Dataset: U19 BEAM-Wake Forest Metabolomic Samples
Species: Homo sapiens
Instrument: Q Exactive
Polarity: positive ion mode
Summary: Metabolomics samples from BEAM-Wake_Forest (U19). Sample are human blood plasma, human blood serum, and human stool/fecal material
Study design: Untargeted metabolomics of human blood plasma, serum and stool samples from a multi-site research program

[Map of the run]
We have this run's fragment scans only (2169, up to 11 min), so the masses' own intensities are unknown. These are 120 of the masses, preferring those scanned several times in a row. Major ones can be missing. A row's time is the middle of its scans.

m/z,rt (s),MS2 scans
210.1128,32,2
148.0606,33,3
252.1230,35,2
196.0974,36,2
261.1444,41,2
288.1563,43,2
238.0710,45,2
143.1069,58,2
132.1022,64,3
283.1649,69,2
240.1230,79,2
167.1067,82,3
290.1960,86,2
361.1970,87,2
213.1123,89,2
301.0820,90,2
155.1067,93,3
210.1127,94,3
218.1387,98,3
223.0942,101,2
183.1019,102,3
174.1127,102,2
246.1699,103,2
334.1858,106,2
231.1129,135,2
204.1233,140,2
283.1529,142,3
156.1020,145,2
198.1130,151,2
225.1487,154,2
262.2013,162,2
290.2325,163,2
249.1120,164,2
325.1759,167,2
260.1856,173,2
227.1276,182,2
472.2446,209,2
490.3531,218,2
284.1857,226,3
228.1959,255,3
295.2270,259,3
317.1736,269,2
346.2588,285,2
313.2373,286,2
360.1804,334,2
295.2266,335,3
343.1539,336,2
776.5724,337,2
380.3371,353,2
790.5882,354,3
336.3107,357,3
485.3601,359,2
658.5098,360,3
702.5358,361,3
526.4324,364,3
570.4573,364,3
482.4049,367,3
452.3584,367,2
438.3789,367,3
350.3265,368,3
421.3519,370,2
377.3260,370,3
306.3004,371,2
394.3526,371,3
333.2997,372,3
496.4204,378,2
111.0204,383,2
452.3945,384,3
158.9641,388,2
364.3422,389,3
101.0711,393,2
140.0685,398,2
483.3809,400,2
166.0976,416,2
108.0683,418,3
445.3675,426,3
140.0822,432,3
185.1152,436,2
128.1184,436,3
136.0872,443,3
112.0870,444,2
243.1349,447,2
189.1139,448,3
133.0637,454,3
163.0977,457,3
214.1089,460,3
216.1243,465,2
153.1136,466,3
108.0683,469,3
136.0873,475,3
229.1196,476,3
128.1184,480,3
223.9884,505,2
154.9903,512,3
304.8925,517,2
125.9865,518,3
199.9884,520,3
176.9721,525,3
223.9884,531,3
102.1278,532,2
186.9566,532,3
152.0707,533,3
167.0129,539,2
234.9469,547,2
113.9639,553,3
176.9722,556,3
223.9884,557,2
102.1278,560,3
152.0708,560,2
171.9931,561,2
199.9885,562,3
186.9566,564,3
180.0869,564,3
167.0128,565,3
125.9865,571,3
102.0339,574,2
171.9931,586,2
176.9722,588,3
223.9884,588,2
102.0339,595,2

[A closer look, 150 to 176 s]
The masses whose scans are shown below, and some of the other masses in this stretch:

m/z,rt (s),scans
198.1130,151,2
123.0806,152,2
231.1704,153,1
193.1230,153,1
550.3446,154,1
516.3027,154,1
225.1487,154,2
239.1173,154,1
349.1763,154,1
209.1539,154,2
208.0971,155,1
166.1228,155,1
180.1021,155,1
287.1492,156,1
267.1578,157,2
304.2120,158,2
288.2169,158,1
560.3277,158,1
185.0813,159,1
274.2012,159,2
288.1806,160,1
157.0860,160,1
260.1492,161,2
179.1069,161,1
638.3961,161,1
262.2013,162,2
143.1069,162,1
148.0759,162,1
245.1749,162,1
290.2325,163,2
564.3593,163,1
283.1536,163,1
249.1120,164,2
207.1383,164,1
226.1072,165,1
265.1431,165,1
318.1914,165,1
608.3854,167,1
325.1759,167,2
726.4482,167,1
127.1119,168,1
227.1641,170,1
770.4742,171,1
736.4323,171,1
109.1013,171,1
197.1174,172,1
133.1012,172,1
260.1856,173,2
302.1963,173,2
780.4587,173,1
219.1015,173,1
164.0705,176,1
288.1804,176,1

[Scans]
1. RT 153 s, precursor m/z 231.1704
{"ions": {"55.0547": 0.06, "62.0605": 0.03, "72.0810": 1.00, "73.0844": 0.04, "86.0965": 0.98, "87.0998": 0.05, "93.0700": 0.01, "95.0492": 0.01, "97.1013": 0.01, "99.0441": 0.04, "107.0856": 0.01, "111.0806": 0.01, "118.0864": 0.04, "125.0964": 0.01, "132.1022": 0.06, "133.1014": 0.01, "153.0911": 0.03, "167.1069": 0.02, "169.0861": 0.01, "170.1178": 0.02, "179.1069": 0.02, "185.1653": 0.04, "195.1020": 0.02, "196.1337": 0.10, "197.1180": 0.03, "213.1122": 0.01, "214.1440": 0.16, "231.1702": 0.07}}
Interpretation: C11H23N2O3+; most likely C11H22N2O3 as [M+H]+. No structure assigned. Likely class: Carboxylic acids and derivatives.
Structure candidates for C11H22N2O3 [M+H]+, most likely first:
- Valylleucine, CC(C)CC(NC(=O)C(N)C(C)C)C(=O)O, p=0.17
- ValylIsoleucine, CCC(C)C(NC(=O)C(N)C(C)C)C(=O)O, p=0.11
- not listed, p=0.72
Peak formulas, by exact mass:
- 55.0547 = C4H7+
- 72.0810 = C4H10N+
- 86.0965 = C5H12N+
- 99.0441 = C5H7O2+
- 132.1022 = C6H14NO2+
- 196.1337 = C11H18NO2+
- 214.1440 = C11H20NO3+
- 231.1702 = precursor

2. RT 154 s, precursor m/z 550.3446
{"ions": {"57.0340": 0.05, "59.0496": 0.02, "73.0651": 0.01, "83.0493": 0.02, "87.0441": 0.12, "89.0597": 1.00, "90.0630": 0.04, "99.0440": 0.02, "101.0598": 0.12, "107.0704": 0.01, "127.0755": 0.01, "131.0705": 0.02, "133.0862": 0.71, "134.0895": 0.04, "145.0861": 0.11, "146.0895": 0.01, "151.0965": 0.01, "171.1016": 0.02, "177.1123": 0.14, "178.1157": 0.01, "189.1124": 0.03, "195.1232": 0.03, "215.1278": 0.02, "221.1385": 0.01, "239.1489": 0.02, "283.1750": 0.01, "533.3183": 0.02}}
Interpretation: Tentatively OCCOCCOCCOCC(COCCOCCO)(COCCOCCO)COCCOCCO or a related isomer (C23H48O13, [M+NH4]+).
Peak formulas, by exact mass:
- 57.0340 = C3H5O+
- 87.0441 = C4H7O2+
- 89.0597 = C4H9O2+
- 101.0598 = C5H9O2+
- 133.0862 = C6H13O3+
- 145.0861 = C7H13O3+
- 177.1123 = C8H17O4+

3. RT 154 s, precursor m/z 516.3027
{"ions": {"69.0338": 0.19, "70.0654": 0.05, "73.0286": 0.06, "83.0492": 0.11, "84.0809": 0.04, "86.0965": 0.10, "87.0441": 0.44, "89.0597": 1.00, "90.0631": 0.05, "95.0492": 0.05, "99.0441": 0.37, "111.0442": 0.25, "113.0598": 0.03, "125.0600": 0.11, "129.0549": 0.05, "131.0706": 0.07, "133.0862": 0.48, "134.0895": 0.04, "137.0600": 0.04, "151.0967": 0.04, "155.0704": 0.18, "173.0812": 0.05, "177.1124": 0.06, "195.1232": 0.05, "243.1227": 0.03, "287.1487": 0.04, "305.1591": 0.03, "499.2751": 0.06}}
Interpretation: Ion formula probably C22H46NO12+.
Structure candidates for C22H42O12 [M+NH4]+, most likely first:
- OCCOCCOCCOCCOC1COC2C(OCCOCCOCCOCCO)COC12, p=0.28
- O=C(CCCCC(=O)OCCOCCOCCOCCO)OCCOCCOCCOCCO, p=0.06
- OCCOCCOCCOCCOCCOC1COC2C(OCCOCCOCCO)COC12 (in silico), p=0.03
- not listed, p=0.63
Peak formulas, by exact mass:
- 69.0338 = C4H5O+
- 73.0286 = C3H5O2+
- 83.0492 = C5H7O+
- 87.0441 = C4H7O2+
- 89.0597 = C4H9O2+
- 95.0492 = C6H7O+
- 99.0441 = C5H7O2+
- 111.0442 = C6H7O2+
- 125.0600 = C7H9O2+
- 129.0549 = C6H9O3+
- 131.0706 = C6H11O3+
- 133.0862 = C6H13O3+
- 137.0600 = C8H9O2+
- 155.0704 = C8H11O3+
- 173.0812 = C8H13O4+
- 177.1124 = C8H17O4+
- 195.1232 = C8H19O5+
- 499.2751 = C22H43O12+

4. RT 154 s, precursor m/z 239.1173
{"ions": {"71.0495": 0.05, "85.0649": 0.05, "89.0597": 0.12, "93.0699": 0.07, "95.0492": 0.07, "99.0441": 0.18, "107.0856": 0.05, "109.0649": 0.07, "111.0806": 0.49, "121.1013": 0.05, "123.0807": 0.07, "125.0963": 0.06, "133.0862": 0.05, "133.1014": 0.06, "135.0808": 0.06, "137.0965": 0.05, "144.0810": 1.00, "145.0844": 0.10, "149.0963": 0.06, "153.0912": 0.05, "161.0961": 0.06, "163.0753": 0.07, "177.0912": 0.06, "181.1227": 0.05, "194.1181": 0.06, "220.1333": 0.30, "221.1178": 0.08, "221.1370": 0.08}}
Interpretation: Fragments with one fitting formula: 149.0963 C10H13O+, 144.0810 C10H10N+, 137.0965 C9H13O+, 135.0808 C9H11O+, 133.1014 C10H13+, 133.0862 C6H13O3+, 123.0807 C8H11O+, 111.0806 C7H11O+, 109.0649 C7H9O+, 107.0856 C8H11+, 95.0492 C6H7O+, 93.0699 C7H9+, 89.0597 C4H9O2+. Ranked ion formulas (unconfirmed): C15H15N2O+ 0.09. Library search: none.

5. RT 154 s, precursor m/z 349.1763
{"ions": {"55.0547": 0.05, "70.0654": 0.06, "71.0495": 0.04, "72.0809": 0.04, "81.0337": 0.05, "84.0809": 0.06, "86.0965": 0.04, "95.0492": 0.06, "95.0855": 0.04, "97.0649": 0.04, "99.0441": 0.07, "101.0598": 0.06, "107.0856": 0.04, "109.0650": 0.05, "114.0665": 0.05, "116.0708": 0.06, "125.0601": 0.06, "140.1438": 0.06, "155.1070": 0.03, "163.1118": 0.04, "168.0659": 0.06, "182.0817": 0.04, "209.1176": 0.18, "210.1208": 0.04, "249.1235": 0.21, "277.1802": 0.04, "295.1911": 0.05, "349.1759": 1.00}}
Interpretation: C18H25N2O5+; most likely C18H24N2O5 as [M+H]+. No structure assigned. This scan alone may not settle the call.
Peak formulas, by exact mass:
- 55.0547 = C4H7+
- 70.0654 = C4H8N+
- 71.0495 = C4H7O+
- 72.0809 = C4H10N+
- 81.0337 = C5H5O+
- 84.0809 = C5H10N+
- 86.0965 = C5H12N+
- 95.0492 = C6H7O+
- 95.0855 = C7H11+
- 97.0649 = C6H9O+
- 99.0441 = C5H7O2+
- 101.0598 = C5H9O2+
- 107.0856 = C8H11+
- 109.0650 = C7H9O+
- 116.0708 = C5H10NO2+
- 125.0601 = C7H9O2+
- 140.1438 = C9H18N+
- 155.1070 = C9H15O2+
- 163.1118 = C11H15O+
- 168.0659 = C8H10NO3+
- 182.0817 = C9H12NO3+
- 209.1176 = C12H17O3+
- 249.1235 = C13H17N2O3+
- 277.1802 = C17H25O3+
- 349.1759 = precursor

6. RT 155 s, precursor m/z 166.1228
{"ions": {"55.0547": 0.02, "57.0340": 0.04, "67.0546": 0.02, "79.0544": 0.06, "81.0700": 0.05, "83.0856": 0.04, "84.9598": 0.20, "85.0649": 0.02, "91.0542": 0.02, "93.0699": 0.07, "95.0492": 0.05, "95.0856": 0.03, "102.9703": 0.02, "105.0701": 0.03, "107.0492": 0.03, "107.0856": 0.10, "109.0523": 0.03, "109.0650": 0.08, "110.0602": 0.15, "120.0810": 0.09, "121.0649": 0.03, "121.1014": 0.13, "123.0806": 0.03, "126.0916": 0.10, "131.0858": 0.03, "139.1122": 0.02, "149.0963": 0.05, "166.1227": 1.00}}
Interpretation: The ion is C10H16NO+.
Peak formulas, by exact mass:
- 55.0547 = C4H7+
- 57.0340 = C3H5O+
- 67.0546 = C5H7+
- 79.0544 = C6H7+
- 81.0700 = C6H9+
- 83.0856 = C6H11+
- 85.0649 = C5H9O+
- 91.0542 = C7H7+
- 93.0699 = C7H9+
- 95.0492 = C6H7O+
- 95.0856 = C7H11+
- 105.0701 = C8H9+
- 107.0492 = C7H7O+
- 107.0856 = C8H11+
- 109.0523 = C6H7NO+•
- 109.0650 = C7H9O+
- 110.0602 = C6H8NO+
- 120.0810 = C8H10N+
- 121.0649 = C8H9O+
- 121.1014 = C9H13+
- 123.0806 = C8H11O+
- 126.0916 = C7H12NO+
- 131.0858 = C10H11+
- 139.1122 = C9H15O+
- 149.0963 = C10H13O+
- 166.1227 = precursor

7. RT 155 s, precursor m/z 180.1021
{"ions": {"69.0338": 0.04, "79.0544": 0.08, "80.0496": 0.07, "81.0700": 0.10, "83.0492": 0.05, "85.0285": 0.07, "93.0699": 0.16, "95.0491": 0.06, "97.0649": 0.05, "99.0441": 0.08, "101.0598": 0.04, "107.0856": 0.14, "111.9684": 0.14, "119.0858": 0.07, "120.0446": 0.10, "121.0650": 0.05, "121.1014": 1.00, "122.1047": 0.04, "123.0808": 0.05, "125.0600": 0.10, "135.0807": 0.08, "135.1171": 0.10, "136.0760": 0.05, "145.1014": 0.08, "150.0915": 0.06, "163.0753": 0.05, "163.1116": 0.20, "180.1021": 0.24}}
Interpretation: Ion formula probably C10H14NO2+. May be an in-source fragment.
Peak formulas, by exact mass:
- 69.0338 = C4H5O+
- 79.0544 = C6H7+
- 80.0496 = C5H6N+
- 81.0700 = C6H9+
- 83.0492 = C5H7O+
- 85.0285 = C4H5O2+
- 93.0699 = C7H9+
- 95.0491 = C6H7O+
- 97.0649 = C6H9O+
- 99.0441 = C5H7O2+
- 101.0598 = C5H9O2+
- 107.0856 = C8H11+
- 119.0858 = C9H11+
- 120.0446 = C7H6NO+
- 121.0650 = C8H9O+
- 121.1014 = C9H13+
- 123.0808 = C8H11O+
- 125.0600 = C7H9O2+
- 135.0807 = C9H11O+
- 136.0760 = C8H10NO+
- 150.0915 = C9H12NO+
- 163.0753 = C10H11O2+
- 180.1021 = precursor

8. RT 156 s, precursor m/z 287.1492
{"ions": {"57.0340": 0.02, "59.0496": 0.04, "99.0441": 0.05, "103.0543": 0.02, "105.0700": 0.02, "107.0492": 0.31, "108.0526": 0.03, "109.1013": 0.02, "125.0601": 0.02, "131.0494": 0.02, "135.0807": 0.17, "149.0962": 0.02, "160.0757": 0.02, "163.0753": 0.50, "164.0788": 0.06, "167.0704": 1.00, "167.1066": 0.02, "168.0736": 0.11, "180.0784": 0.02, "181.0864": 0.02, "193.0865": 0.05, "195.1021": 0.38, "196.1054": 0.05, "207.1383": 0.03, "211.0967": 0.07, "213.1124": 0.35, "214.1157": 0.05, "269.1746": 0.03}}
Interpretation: C14H23O6+; most likely C14H22O6 as [M+H]+. No structure assigned.
Structure candidates for C14H22O6 [M+H]+, most likely first:
- COc1cc(CCCO)cc(OC)c1OC(CO)CO, p=0.14
- not listed, p=0.86
Peak formulas, by exact mass:
- 99.0441 = C5H7O2+
- 107.0492 = C7H7O+
- 135.0807 = C9H11O+
- 167.0704 = C9H11O3+
- 193.0865 = C11H13O3+
- 195.1021 = C11H15O3+
- 211.0967 = C11H15O4+
- 213.1124 = C11H17O4+

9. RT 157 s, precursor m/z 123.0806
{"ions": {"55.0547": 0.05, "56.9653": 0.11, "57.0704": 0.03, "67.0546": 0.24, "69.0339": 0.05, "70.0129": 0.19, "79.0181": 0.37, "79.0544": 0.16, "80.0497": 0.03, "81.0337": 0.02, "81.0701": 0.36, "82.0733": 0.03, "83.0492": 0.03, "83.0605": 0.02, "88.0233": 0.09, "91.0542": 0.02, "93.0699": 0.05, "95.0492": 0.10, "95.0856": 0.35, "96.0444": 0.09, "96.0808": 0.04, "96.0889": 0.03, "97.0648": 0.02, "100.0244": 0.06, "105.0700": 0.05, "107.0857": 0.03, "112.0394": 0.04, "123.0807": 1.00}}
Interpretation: C8H11O+; most likely C8H10O as [M+H]+. No structure assigned.
Peak formulas, by exact mass:
- 55.0547 = C4H7+
- 57.0704 = C4H9+
- 67.0546 = C5H7+
- 69.0339 = C4H5O+
- 79.0181 = C5H3O+
- 79.0544 = C6H7+
- 81.0337 = C5H5O+
- 81.0701 = C6H9+
- 83.0492 = C5H7O+
- 91.0542 = C7H7+
- 93.0699 = C7H9+
- 95.0492 = C6H7O+
- 95.0856 = C7H11+
- 97.0648 = C6H9O+
- 105.0700 = C8H9+
- 123.0807 = precursor

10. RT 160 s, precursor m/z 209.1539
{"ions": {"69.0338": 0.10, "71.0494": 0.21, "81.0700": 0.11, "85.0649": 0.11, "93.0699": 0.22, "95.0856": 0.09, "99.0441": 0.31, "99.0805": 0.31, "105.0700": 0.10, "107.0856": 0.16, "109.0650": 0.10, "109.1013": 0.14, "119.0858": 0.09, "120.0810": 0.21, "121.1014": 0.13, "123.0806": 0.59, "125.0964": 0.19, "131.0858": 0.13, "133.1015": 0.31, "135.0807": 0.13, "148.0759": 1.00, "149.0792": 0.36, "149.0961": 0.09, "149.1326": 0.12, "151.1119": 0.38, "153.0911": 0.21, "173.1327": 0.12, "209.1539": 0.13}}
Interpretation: Mass differences fit 2 H2O to 173.1327, C4H8 to 153.0911, C2H4O2 to 149.1326. Fragments with one fitting formula: 151.1119 C10H15O+, 149.1326 C11H17+, 149.0961 C10H13O+, 135.0807 C9H11O+, 133.1015 C10H13+, 125.0964 C8H13O+, 123.0806 C8H11O+, 121.1014 C9H13+, 119.0858 C9H11+, 109.1013 C8H13+, 109.0650 C7H9O+, 107.0856 C8H11+, 105.0700 C8H9+, 99.0805 C6H11O+, 99.0441 C5H7O2+, 95.0856 C7H11+, 93.0699 C7H9+, 85.0649 C5H9O+, 81.0700 C6H9+, 71.0494 C4H7O+, 69.0338 C4H5O+. No formula scored well. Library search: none.

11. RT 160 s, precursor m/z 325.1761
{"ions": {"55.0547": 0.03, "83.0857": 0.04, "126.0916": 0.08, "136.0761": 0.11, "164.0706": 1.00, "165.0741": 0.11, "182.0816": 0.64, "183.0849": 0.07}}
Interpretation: Ion formula probably C16H25N2O5+. Another ion of the same compound would help confirm this.
Peak formulas, by exact mass:
- 126.0916 = C7H12NO+
- 136.0761 = C8H10NO+
- 164.0706 = C9H10NO2+
- 182.0816 = C9H12NO3+

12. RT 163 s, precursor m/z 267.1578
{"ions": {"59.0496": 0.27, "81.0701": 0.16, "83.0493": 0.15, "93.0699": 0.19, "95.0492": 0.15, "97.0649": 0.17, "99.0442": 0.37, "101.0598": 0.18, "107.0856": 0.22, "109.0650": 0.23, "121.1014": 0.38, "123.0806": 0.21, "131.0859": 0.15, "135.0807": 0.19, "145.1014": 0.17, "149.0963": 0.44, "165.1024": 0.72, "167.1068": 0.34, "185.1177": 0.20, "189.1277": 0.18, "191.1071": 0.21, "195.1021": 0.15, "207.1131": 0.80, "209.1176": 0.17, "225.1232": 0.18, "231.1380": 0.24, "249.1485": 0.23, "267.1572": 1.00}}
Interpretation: Mass differences fit H2O to 249.1485, 2 H2O to 231.1380. Fragments with one fitting formula: 149.0963 C10H13O+, 145.1014 C11H13+, 135.0807 C9H11O+, 131.0859 C10H11+, 123.0806 C8H11O+, 121.1014 C9H13+, 109.0650 C7H9O+, 107.0856 C8H11+, 101.0598 C5H9O2+, 99.0442 C5H7O2+, 97.0649 C6H9O+, 95.0492 C6H7O+, 93.0699 C7H9+, 83.0493 C5H7O+, 81.0701 C6H9+, 59.0496 C3H7O+. No formula scored well. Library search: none.

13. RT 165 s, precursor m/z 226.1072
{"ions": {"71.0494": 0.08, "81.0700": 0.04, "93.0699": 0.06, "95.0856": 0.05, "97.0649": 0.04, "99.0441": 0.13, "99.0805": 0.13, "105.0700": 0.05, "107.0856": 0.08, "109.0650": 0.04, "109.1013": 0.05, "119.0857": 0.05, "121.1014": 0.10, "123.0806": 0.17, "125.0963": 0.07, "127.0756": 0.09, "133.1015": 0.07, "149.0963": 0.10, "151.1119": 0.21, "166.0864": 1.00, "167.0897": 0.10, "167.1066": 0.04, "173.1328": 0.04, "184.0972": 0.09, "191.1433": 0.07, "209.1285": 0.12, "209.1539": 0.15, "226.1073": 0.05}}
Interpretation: C11H16NO4+; most likely C11H15NO4 as [M+H]+. No structure assigned.
Peak formulas, by exact mass:
- 71.0494 = C4H7O+
- 93.0699 = C7H9+
- 95.0856 = C7H11+
- 97.0649 = C6H9O+
- 99.0441 = C5H7O2+
- 99.0805 = C6H11O+
- 105.0700 = C8H9+
- 107.0856 = C8H11+
- 109.0650 = C7H9O+
- 109.1013 = C8H13+
- 119.0857 = C9H11+
- 121.1014 = C9H13+
- 123.0806 = C8H11O+
- 125.0963 = C8H13O+
- 127.0756 = C7H11O2+
- 133.1015 = C10H13+
- 149.0963 = C10H13O+
- 151.1119 = C10H15O+
- 166.0864 = C9H12NO2+
- 167.1066 = C10H15O2+
- 184.0972 = C9H14NO3+
- 226.1073 = precursor

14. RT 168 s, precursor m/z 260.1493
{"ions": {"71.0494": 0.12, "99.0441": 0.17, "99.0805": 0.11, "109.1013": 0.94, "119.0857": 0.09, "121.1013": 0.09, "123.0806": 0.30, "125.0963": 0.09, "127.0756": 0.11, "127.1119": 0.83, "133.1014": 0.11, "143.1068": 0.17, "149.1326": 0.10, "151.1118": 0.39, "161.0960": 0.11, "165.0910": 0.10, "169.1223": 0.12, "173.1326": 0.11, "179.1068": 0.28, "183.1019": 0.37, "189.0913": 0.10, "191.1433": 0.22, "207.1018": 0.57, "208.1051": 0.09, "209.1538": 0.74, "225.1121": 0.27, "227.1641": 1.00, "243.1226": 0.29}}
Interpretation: C12H22NO5+; most likely C12H18O5 as [M+NH4]+. No structure assigned.
Peak formulas, by exact mass:
- 71.0494 = C4H7O+
- 99.0441 = C5H7O2+
- 99.0805 = C6H11O+
- 109.1013 = C8H13+
- 119.0857 = C9H11+
- 121.1013 = C9H13+
- 123.0806 = C8H11O+
- 125.0963 = C8H13O+
- 127.0756 = C7H11O2+
- 127.1119 = C8H15O+
- 133.1014 = C10H13+
- 143.1068 = C8H15O2+
- 149.1326 = C11H17+
- 151.1118 = C10H15O+
- 161.0960 = C11H13O+
- 165.0910 = C10H13O2+
- 169.1223 = C10H17O2+
- 179.1068 = C11H15O2+
- 183.1019 = C10H15O3+
- 189.0913 = C12H13O2+
- 207.1018 = C12H15O3+
- 225.1121 = C12H17O4+
- 243.1226 = C12H19O5+

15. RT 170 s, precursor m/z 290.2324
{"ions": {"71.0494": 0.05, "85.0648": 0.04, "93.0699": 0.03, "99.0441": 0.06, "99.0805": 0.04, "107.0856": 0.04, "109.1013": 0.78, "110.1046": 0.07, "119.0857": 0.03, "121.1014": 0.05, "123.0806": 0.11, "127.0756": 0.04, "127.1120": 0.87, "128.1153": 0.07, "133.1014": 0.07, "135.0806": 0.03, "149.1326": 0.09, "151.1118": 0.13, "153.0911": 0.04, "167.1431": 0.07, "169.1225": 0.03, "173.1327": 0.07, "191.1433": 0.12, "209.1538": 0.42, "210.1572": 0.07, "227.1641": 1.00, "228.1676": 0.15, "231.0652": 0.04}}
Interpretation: C15H32NO4+; most likely C15H28O4 as [M+NH4]+. No structure assigned.
Peak formulas, by exact mass:
- 71.0494 = C4H7O+
- 85.0648 = C5H9O+
- 99.0441 = C5H7O2+
- 107.0856 = C8H11+
- 109.1013 = C8H13+
- 121.1014 = C9H13+
- 123.0806 = C8H11O+
- 127.1120 = C8H15O+
- 133.1014 = C10H13+
- 149.1326 = C11H17+
- 151.1118 = C10H15O+
- 173.1327 = C13H17+
- 191.1433 = C13H19O+
- 209.1538 = C13H21O2+
- 227.1641 = C13H23O3+

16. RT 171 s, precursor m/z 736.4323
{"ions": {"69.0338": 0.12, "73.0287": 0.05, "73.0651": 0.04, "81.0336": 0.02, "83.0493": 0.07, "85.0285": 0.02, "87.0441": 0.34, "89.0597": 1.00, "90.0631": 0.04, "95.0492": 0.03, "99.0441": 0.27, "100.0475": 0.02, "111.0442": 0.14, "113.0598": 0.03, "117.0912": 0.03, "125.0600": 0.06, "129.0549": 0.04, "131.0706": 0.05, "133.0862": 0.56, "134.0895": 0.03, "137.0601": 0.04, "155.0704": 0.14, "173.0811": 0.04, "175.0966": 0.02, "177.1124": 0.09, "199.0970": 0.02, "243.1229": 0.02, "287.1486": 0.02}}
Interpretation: C32H66NO17+; most likely C32H62O17 as [M+NH4]+. No structure assigned.
Structure candidates for C32H62O17 [M+NH4]+, most likely first:
- OCCOCCOCCOCCOCCOCCOCCOC1COC2C(OCCOCCOCCOCCOCCOCCO)COC12 (in silico), p=0.12
- not listed, p=0.88
Peak formulas, by exact mass:
- 69.0338 = C4H5O+
- 73.0287 = C3H5O2+
- 83.0493 = C5H7O+
- 87.0441 = C4H7O2+
- 89.0597 = C4H9O2+
- 99.0441 = C5H7O2+
- 111.0442 = C6H7O2+
- 125.0600 = C7H9O2+
- 131.0706 = C6H11O3+
- 133.0862 = C6H13O3+
- 155.0704 = C8H11O3+
- 173.0811 = C8H13O4+
- 177.1124 = C8H17O4+

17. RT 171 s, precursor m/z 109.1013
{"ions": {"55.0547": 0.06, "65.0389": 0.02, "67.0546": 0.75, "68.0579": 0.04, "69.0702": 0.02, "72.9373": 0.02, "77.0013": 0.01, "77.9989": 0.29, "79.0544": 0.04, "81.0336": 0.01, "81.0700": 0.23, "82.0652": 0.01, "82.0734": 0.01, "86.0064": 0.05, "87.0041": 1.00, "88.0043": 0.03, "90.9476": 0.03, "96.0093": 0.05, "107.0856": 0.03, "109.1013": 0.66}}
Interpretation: The ion is C8H13+. This scan alone may not settle the call.

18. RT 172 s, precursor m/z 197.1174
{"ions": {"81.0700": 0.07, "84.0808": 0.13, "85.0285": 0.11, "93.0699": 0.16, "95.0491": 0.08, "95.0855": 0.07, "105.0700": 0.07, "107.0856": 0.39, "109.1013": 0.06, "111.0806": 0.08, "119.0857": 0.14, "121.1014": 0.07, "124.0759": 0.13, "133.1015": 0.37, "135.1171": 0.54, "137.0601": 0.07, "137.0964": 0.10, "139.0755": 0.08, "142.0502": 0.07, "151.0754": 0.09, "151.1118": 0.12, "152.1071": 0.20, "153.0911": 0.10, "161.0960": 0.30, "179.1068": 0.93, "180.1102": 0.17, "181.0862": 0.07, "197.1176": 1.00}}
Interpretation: Mass differences fit H2O to 179.1068, 2 H2O to 161.0960, CH2O2 to 151.1118, CH2O2 + H2O to 133.1015. Fragments with one fitting formula: 152.1071 C9H14NO+, 151.1118 C10H15O+, 137.0964 C9H13O+, 137.0601 C8H9O2+, 135.1171 C10H15+, 133.1015 C10H13+, 124.0759 C7H10NO+, 121.1014 C9H13+, 119.0857 C9H11+, 111.0806 C7H11O+, 109.1013 C8H13+, 107.0856 C8H11+, 105.0700 C8H9+, 95.0855 C7H11+, 95.0491 C6H7O+, 93.0699 C7H9+, 85.0285 C4H5O2+, 81.0700 C6H9+. No formula scored well. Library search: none.

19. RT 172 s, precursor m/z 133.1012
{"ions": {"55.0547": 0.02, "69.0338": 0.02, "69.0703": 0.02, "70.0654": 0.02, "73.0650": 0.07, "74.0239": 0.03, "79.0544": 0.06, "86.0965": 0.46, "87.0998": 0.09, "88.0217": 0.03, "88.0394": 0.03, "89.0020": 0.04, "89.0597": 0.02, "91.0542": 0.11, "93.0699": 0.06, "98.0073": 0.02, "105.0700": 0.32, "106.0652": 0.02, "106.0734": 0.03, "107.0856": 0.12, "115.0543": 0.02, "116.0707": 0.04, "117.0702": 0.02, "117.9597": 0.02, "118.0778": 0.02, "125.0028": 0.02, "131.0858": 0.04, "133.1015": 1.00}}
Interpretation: Mass differences fit C2H4 to 105.0700, C3H6 to 91.0542. Fragments with one fitting formula: 131.0858 C10H11+, 107.0856 C8H11+, 105.0700 C8H9+, 93.0699 C7H9+, 91.0542 C7H7+, 79.0544 C6H7+. No formula scored well. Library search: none.

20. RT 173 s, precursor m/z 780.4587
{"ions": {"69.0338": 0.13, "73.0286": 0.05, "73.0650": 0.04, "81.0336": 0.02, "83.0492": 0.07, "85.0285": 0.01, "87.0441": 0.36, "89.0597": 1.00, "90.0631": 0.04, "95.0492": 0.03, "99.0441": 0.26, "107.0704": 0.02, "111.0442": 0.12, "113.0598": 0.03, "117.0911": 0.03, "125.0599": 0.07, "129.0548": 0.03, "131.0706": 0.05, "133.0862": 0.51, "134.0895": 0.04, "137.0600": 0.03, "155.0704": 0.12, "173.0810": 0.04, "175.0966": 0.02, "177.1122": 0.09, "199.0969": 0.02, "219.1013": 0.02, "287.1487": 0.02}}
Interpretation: Fragments with one fitting formula: 155.0704 C8H11O3+, 133.0862 C6H13O3+, 131.0706 C6H11O3+, 125.0599 C7H9O2+, 111.0442 C6H7O2+, 99.0441 C5H7O2+, 89.0597 C4H9O2+, 87.0441 C4H7O2+, 83.0492 C5H7O+, 69.0338 C4H5O+. No formula scored well. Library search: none.

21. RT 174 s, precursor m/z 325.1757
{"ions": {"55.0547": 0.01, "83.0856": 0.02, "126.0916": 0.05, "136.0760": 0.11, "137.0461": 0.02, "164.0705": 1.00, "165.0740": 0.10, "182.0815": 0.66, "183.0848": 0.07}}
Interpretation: Ion formula probably C16H25N2O5+. Another ion of the same compound would help confirm this.
Peak formulas, by exact mass:
- 126.0916 = C7H12NO+
- 136.0760 = C8H10NO+
- 164.0705 = C9H10NO2+
- 182.0815 = C9H12NO3+

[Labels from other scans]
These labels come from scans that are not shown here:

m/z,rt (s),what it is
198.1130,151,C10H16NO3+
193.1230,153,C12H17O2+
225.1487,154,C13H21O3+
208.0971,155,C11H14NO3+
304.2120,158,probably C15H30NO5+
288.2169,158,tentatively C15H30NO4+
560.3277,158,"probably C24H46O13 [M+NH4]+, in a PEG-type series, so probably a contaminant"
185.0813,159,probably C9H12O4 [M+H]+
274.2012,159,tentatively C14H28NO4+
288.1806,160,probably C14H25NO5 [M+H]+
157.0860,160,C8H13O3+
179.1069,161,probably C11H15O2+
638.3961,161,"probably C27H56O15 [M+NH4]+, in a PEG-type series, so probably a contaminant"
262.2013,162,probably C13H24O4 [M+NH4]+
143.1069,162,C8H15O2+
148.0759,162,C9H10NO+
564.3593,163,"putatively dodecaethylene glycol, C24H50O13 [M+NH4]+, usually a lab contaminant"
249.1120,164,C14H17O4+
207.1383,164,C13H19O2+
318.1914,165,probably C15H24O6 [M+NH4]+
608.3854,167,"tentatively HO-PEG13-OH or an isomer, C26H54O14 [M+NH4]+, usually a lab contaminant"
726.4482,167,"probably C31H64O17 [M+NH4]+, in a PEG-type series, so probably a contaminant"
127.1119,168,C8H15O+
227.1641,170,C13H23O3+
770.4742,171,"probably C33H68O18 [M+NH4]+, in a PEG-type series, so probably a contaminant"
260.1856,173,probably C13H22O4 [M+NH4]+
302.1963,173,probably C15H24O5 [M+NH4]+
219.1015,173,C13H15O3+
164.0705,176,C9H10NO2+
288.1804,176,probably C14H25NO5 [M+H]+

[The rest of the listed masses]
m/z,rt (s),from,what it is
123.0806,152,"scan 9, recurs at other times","probably C8H10O [M+H]+ (perhaps background, or a peak's tail)"
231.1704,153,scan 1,probably C11H22N2O3 [M+H]+
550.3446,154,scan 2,"tentatively OCCOCCOCCOCC(COCCOCCO)(COCCOCCO)COCCOCCO or an isomer, C23H48O13 [M+NH4]+, usually a lab contaminant"
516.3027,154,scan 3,"tentatively C22H46NO12+, in a PEG-type series, so probably a contaminant"
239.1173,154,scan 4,unlabelled
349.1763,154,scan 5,probably C18H24N2O5 [M+H]+
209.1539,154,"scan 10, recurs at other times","unlabelled (perhaps background, or a peak's tail)"
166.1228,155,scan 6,C10H16NO+
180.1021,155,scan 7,tentatively C10H14NO2+
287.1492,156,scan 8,probably C14H22O6 [M+H]+
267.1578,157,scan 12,unlabelled
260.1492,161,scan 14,probably C12H18O5 [M+NH4]+
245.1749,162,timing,probably [M+H]+ of the molecule that gives 262.2013 (C13H24O4)
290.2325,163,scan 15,probably C15H28O4 [M+NH4]+
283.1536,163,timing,probably [M+H-H2O]+ of the molecule that gives 318.1914 (C15H24O6)
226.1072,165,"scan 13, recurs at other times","probably C11H15NO4 [M+H]+ (perhaps background, or a peak's tail)"
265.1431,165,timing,probably [M+H-2H2O]+ of the molecule that gives 318.1914 (C15H24O6)
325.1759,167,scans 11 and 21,tentatively C16H25N2O5+
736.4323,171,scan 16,"probably C32H62O17 [M+NH4]+, in a PEG-type series, so probably a contaminant"
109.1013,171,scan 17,probably C8H13+
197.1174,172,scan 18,unlabelled
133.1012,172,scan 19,unlabelled
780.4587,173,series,"probably a PEG-type polymer or detergent, one of a series 44.026 Da apart in neutral mass"

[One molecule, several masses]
- At 162 s, 2 masses probably come from one molecule, C13H24O4: 262.2013 [M+NH4]+ and 245.1749 [M+H]+.
- At 165 s, 3 masses probably come from one molecule, C15H24O6: 318.1914 [M+NH4]+, 283.1536 [M+H-H2O]+ and 265.1431 [M+H-2H2O]+.